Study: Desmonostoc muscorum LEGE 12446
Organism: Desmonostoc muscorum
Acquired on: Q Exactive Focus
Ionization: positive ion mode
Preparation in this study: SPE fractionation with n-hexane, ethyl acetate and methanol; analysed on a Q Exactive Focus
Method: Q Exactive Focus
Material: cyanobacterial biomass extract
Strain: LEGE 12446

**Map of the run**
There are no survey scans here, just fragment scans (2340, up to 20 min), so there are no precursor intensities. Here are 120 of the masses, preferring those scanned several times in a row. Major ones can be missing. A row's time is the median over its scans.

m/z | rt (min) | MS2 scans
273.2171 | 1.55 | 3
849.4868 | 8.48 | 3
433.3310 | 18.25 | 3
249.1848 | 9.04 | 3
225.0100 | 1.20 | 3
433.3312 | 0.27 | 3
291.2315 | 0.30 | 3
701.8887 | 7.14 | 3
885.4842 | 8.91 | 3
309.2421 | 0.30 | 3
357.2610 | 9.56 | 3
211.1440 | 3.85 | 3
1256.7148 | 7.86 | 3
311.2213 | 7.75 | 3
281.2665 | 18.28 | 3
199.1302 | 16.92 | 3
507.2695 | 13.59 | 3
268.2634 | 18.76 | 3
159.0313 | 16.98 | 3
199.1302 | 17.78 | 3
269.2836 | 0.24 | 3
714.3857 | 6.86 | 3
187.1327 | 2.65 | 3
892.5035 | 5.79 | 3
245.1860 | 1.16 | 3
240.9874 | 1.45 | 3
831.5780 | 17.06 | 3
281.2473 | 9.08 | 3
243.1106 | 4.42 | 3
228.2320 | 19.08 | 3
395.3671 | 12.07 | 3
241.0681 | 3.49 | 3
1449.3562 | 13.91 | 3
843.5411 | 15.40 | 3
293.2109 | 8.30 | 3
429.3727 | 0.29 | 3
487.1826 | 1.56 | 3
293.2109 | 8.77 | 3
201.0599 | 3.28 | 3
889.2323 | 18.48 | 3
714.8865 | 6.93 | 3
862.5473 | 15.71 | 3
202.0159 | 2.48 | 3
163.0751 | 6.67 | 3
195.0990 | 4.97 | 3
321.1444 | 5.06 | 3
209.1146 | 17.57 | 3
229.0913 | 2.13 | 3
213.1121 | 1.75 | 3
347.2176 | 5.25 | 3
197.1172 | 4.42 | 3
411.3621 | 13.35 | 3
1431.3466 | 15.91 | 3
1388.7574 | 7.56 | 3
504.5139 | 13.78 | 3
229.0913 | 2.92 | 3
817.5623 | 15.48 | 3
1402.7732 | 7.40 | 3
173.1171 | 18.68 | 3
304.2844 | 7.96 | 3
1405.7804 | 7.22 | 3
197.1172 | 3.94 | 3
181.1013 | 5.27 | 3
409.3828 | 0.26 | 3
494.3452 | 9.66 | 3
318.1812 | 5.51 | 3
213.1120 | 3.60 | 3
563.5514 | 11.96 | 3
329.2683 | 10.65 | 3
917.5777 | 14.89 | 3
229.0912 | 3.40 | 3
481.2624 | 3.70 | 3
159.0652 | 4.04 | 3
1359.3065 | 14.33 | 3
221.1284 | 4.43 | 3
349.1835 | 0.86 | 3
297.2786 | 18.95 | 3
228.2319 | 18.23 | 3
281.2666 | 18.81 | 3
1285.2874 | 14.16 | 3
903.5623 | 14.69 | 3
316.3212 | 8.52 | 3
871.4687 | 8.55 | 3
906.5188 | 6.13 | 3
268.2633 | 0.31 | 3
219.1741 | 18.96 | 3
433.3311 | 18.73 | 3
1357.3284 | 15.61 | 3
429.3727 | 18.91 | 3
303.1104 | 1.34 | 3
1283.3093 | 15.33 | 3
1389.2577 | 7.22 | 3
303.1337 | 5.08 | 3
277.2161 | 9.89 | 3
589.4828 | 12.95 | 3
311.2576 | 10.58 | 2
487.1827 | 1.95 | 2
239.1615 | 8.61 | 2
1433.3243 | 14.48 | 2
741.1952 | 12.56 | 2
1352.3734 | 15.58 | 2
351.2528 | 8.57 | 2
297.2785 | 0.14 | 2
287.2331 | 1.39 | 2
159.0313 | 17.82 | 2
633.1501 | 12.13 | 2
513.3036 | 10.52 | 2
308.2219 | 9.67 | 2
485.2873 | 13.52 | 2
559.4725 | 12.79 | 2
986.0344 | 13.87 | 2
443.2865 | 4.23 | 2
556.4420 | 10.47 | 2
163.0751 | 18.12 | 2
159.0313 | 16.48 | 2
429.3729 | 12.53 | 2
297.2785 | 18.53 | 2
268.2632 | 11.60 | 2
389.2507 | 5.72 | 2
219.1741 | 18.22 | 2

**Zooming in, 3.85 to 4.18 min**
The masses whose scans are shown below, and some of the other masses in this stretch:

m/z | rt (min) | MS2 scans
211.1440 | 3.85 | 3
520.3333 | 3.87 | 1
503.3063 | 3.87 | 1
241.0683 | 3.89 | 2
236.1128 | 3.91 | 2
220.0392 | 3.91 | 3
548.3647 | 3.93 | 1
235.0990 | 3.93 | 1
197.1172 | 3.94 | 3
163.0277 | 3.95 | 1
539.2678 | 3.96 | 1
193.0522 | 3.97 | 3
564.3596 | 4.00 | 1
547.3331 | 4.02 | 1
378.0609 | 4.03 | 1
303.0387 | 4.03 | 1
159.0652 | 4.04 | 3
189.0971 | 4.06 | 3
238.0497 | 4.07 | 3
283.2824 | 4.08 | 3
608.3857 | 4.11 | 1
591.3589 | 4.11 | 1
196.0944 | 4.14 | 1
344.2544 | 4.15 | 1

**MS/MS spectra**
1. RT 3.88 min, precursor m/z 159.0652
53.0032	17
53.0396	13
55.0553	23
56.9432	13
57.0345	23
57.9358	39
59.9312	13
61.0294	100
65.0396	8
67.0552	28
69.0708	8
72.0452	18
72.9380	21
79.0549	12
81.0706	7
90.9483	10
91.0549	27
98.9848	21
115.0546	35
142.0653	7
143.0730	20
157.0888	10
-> Ion C7H11O4+, likely [M+H]+ of C7H10O4; structure open.

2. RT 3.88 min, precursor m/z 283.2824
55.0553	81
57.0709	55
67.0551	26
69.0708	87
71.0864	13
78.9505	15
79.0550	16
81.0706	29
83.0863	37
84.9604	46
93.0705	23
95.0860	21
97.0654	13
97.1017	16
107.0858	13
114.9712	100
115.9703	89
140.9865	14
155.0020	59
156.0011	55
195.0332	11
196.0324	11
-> By mass alone: 83.0863 C6H11+, 81.0706 C6H9+, 79.0550 C6H7+, 71.0864 C5H11+, 69.0708 C5H9+, 67.0551 C5H7+.

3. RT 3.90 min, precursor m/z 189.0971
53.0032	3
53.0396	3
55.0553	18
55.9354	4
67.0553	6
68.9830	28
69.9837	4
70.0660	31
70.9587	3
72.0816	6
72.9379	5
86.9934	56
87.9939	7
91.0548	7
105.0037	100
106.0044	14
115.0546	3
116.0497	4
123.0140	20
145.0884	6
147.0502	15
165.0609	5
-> Precursor loses C3H6 to 147.0502.

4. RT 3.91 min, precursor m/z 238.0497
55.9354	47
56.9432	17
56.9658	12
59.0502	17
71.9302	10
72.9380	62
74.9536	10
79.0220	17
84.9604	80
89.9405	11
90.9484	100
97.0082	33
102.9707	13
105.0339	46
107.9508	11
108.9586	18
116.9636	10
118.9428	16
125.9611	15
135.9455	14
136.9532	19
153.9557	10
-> Likely inorganic or metal-containing ion.

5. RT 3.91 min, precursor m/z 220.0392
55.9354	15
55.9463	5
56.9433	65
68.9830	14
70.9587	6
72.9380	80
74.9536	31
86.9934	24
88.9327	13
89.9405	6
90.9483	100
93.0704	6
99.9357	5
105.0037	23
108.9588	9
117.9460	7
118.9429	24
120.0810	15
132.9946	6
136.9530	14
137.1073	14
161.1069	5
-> Likely inorganic or metal-containing ion.

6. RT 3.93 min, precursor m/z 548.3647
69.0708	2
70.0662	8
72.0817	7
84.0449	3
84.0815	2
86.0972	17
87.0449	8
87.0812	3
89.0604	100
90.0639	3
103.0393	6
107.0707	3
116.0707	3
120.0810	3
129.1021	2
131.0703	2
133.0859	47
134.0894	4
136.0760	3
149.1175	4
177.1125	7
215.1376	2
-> Best ion formula, uncertain: C24H54NO12+.
Peaks: m/z 70.0662 C4H8N+ | m/z 72.0817 C4H10N+ | m/z 86.0972 C5H12N+ | m/z 87.0449 C4H7O2+ | m/z 89.0604 C4H9O2+ | m/z 103.0393 C4H7O3+ | m/z 133.0859 C6H13O3+ | m/z 149.1175 C7H17O3+ | m/z 177.1125 C8H17O4+

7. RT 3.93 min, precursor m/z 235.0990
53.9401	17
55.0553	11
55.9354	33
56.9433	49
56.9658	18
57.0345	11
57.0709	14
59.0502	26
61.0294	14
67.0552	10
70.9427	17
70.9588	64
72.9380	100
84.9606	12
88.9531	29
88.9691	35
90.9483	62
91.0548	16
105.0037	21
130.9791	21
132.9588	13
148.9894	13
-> Reads as iron adduct ion (FeC9H23O3+).

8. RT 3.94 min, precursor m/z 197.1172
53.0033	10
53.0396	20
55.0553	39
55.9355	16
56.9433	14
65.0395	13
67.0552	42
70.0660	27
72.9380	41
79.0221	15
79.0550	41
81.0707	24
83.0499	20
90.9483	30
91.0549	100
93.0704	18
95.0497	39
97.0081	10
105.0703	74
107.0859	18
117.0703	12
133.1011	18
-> Precursor loses CH2O2 + H2O to 133.1011. By mass alone: 107.0859 C8H11+, 105.0703 C8H9+, 95.0497 C6H7O+, 93.0704 C7H9+, 91.0549 C7H7+, 83.0499 C5H7O+, 81.0707 C6H9+, 79.0550 C6H7+.

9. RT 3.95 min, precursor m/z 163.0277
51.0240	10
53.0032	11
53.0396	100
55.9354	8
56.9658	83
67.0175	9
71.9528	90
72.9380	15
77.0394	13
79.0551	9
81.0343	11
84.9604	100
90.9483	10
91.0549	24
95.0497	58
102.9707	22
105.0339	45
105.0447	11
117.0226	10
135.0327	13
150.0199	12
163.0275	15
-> Reads as calcium adduct ion (CaC5H10NONa+).

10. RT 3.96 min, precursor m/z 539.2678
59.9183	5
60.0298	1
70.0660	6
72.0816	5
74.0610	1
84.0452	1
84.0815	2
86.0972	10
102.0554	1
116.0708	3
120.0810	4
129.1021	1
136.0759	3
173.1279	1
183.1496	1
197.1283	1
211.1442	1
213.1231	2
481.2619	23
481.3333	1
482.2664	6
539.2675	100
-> By mass alone: 120.0810 C8H10N+, 116.0708 C5H10NO2+, 86.0972 C5H12N+, 84.0815 C5H10N+, 84.0452 C4H6NO+, 72.0816 C4H10N+, 70.0660 C4H8N+.

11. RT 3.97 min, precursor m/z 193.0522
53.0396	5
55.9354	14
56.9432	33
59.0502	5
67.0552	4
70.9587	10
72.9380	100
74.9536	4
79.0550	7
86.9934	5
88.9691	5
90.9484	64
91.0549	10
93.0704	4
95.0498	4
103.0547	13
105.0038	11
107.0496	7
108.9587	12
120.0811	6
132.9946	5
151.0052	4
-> Reads as iron adduct ion (FeC6H17O3+).

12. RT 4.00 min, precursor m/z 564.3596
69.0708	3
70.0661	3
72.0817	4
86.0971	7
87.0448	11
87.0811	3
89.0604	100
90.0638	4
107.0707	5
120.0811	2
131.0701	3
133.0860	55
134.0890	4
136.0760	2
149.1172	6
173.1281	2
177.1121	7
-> [M+NH4]+ of C24H50O13: dodecaethylene glycol, OCCOCCOCCOCCOCCOCCOCCOCCOCCOCCOCCOCCO. Likely class: Organooxygen compounds.
Candidates for C24H50O13 [M+NH4]+, with the chance of each: dodecaethylene glycol, OCCOCCOCCOCCOCCOCCOCCOCCOCCOCCOCCOCCO 0.94 | other 0.06
Peaks: m/z 87.0448 C4H7O2+ | m/z 89.0604 C4H9O2+ from *CCOCCO | m/z 107.0707 C4H11O3+ from *OCCOCCO | m/z 133.0860 C6H13O3+ from *CCOCCOCCO | m/z 149.1172 C7H17O3+

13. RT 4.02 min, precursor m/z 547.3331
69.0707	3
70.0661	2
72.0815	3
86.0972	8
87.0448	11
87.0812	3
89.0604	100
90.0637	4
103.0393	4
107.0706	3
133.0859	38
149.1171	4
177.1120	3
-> Appears at about the same time as scan 12, and together they fit one molecule, C24H50O13, as [M+NH4]+ there and [M+H]+ here. Likely dodecaethylene glycol, OCCOCCOCCOCCOCCOCCOCCOCCOCCOCCOCCOCCO (C24H50O13, [M+H]+). Likely class: Organooxygen compounds.
Candidates for C24H50O13 [M+H]+, with the chance of each: dodecaethylene glycol, OCCOCCOCCOCCOCCOCCOCCOCCOCCOCCOCCOCCO 0.82 | other 0.18
Peaks: m/z 87.0448 C4H7O2+ | m/z 89.0604 C4H9O2+ from *CCOCCO | m/z 103.0393 C4H7O3+ | m/z 133.0859 C6H13O3+ from *CCOCCOCCO

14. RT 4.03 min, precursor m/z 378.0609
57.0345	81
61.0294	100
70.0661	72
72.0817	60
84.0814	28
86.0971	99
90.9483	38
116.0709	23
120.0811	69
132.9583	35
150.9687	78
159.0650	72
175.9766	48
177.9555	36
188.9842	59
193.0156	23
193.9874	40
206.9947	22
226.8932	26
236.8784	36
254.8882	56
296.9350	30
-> By mass alone: 120.0811 C8H10N+, 116.0709 C5H10NO2+, 86.0971 C5H12N+, 84.0814 C5H10N+, 72.0817 C4H10N+, 70.0661 C4H8N+.

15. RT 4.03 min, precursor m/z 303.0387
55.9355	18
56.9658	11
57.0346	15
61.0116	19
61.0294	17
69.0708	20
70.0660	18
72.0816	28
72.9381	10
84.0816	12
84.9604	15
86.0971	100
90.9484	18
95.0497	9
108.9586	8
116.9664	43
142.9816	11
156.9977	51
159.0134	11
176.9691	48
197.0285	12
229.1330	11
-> By mass alone: 95.0497 C6H7O+, 86.0971 C5H12N+, 84.0816 C5H10N+, 72.0816 C4H10N+, 70.0660 C4H8N+, 69.0708 C5H9+.

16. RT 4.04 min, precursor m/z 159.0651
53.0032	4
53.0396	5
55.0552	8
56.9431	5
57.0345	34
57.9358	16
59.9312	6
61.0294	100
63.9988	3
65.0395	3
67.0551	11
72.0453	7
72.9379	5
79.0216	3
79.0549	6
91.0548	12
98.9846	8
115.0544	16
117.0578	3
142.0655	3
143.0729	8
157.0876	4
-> Ion C7H11O4+, likely [M+H]+ of C7H10O4; structure open.
Peaks: m/z 53.0032 C3HO+ | m/z 53.0396 C4H5+ | m/z 55.0552 C4H7+ | m/z 57.0345 C3H5O+ | m/z 61.0294 C2H5O2+ loss of C5H6O2 | m/z 67.0551 C5H7+ loss of C2H4O4 | m/z 79.0549 C6H7+ loss of CH4O4

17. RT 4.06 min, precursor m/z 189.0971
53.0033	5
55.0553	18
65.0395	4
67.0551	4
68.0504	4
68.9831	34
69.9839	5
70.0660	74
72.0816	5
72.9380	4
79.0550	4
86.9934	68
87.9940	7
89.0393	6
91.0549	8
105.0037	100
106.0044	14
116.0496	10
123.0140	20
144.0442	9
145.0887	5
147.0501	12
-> Precursor loses C3H6 to 147.0501.

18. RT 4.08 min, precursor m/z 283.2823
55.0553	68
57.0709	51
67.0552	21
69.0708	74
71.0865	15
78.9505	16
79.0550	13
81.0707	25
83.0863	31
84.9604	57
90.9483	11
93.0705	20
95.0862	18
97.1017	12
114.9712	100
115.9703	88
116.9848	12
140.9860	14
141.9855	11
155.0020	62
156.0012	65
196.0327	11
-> By mass alone: 83.0863 C6H11+, 81.0707 C6H9+, 79.0550 C6H7+, 71.0865 C5H11+, 69.0708 C5H9+.

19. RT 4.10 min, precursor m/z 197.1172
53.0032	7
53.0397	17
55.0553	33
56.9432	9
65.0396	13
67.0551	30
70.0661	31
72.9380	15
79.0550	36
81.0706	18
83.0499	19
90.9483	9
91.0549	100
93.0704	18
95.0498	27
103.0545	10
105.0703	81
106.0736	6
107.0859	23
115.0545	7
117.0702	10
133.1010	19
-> Precursor loses CH2O2 + H2O to 133.1010. By mass alone: 107.0859 C8H11+, 105.0703 C8H9+, 95.0498 C6H7O+, 93.0704 C7H9+, 91.0549 C7H7+, 83.0499 C5H7O+, 81.0706 C6H9+, 79.0550 C6H7+, 67.0551 C5H7+.

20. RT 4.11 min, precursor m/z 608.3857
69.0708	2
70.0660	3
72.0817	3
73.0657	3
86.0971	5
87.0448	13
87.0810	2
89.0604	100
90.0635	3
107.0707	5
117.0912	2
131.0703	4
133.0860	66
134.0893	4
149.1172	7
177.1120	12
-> [M+NH4]+ of C26H54O14: HO-PEG13-OH, OCCOCCOCCOCCOCCOCCOCCOCCOCCOCCOCCOCCOCCO. Likely class: Organooxygen compounds.
Candidates for C26H54O14 [M+NH4]+, with the chance of each: HO-PEG13-OH, OCCOCCOCCOCCOCCOCCOCCOCCOCCOCCOCCOCCOCCO 0.97 | other 0.03
Peaks: m/z 87.0448 C4H7O2+ | m/z 89.0604 C4H9O2+ from *CCOCCO | m/z 107.0707 C4H11O3+ from *OCCOCCO | m/z 133.0860 C6H13O3+ from *CCOCCOCCO | m/z 149.1172 C7H17O3+

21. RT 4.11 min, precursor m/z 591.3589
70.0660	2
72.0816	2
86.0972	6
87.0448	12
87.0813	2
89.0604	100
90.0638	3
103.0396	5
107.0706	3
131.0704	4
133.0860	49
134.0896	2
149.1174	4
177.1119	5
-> Appears at about the same time as scan 20, and the two masses fit one molecule, C26H54O14, as [M+NH4]+ there and [M+H]+ here. [M+H]+ of C26H54O14: HO-PEG13-OH, OCCOCCOCCOCCOCCOCCOCCOCCOCCOCCOCCOCCOCCO. Likely class: Organooxygen compounds.
Candidates for C26H54O14 [M+H]+, with the chance of each: HO-PEG13-OH, OCCOCCOCCOCCOCCOCCOCCOCCOCCOCCOCCOCCOCCO 0.96 | other 0.04
Peaks: m/z 87.0448 C4H7O2+ | m/z 89.0604 C4H9O2+ from *CCOCCO | m/z 103.0396 C4H7O3+ | m/z 133.0860 C6H13O3+ from *CCOCCOCCO | m/z 149.1174 C7H17O3+

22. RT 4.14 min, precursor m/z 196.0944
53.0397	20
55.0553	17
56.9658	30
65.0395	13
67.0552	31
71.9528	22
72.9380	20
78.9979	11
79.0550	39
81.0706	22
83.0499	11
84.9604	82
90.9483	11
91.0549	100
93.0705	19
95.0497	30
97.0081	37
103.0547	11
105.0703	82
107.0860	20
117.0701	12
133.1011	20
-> By mass alone: 83.0499 C5H7O+, 81.0706 C6H9+, 67.0552 C5H7+.

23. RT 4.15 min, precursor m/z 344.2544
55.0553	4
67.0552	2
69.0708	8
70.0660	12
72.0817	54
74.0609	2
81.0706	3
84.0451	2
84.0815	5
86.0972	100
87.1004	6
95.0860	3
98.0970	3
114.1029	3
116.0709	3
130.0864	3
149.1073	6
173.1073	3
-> [M+H]+ of C17H33N3O4; a weak lead is Val-Leu-Ile, CCC(C)C(NC(=O)C(CC(C)C)NC(=O)C(N)C(C)C)C(=O)O or something close to it. Likely class: Polypeptides.
Peaks: m/z 69.0708 C5H9+ | m/z 70.0660 C4H8N+ | m/z 72.0817 C4H10N+ | m/z 84.0815 C5H10N+ | m/z 86.0972 C5H12N+ | m/z 149.1073 C9H13N2+

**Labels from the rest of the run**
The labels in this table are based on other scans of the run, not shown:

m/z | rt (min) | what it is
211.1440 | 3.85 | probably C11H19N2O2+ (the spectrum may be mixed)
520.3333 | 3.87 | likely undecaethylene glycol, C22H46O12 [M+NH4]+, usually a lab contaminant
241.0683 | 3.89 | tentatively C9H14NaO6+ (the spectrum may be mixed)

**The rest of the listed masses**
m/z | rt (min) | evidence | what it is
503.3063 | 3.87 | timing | probably [M+H]+ of the molecule that gives 520.3333 (likely undecaethylene glycol), usually a lab contaminant
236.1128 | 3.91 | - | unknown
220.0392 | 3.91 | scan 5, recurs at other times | probably an inorganic or metal-containing ion (perhaps background, or a peak's tail)
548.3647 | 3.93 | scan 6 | tentatively C24H54NO12+
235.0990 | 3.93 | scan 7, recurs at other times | probably an iron adduct ion (perhaps background, or a peak's tail)
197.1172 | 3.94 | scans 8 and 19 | unknown
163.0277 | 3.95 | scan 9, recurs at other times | probably a calcium adduct ion (perhaps background, or a peak's tail)
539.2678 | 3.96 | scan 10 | unknown
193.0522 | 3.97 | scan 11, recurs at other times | probably an iron adduct ion (perhaps background, or a peak's tail)
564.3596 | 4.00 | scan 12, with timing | probably [M+NH4]+ of the molecule that gives 547.3331 (likely dodecaethylene glycol), usually a lab contaminant
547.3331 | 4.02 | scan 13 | likely dodecaethylene glycol, C24H50O13 [M+H]+, usually a lab contaminant
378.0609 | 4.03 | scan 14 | unknown
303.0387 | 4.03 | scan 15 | unknown
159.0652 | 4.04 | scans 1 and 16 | probably C7H10O4 [M+H]+
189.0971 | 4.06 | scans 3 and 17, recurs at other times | unknown (perhaps background, or a peak's tail)
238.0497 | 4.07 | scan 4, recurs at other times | probably an inorganic or metal-containing ion (perhaps background, or a peak's tail)
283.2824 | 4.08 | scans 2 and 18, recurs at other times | unknown (perhaps background, or a peak's tail)
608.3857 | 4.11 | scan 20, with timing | probably [M+NH4]+ of the molecule that gives 591.3589 (HO-PEG13-OH), usually a lab contaminant
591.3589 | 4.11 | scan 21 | HO-PEG13-OH, C26H54O14 [M+H]+, usually a lab contaminant
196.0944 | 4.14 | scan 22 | unknown
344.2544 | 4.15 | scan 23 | tentatively Val-Leu-Ile or an isomer, C17H33N3O4 [M+H]+

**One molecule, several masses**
- At 3.87 min, 2 masses probably come from one molecule, likely undecaethylene glycol (C22H46O12), usually a lab contaminant: 520.3333 [M+NH4]+ and 503.3063 [M+H]+.
- At 4.02 min, 2 masses probably come from one molecule, likely dodecaethylene glycol (C24H50O13), usually a lab contaminant: 547.3331 [M+H]+ and 564.3596 [M+NH4]+.
- At 4.11 min, 2 masses probably come from one molecule, HO-PEG13-OH (C26H54O14), usually a lab contaminant: 591.3589 [M+H]+ and 608.3857 [M+NH4]+.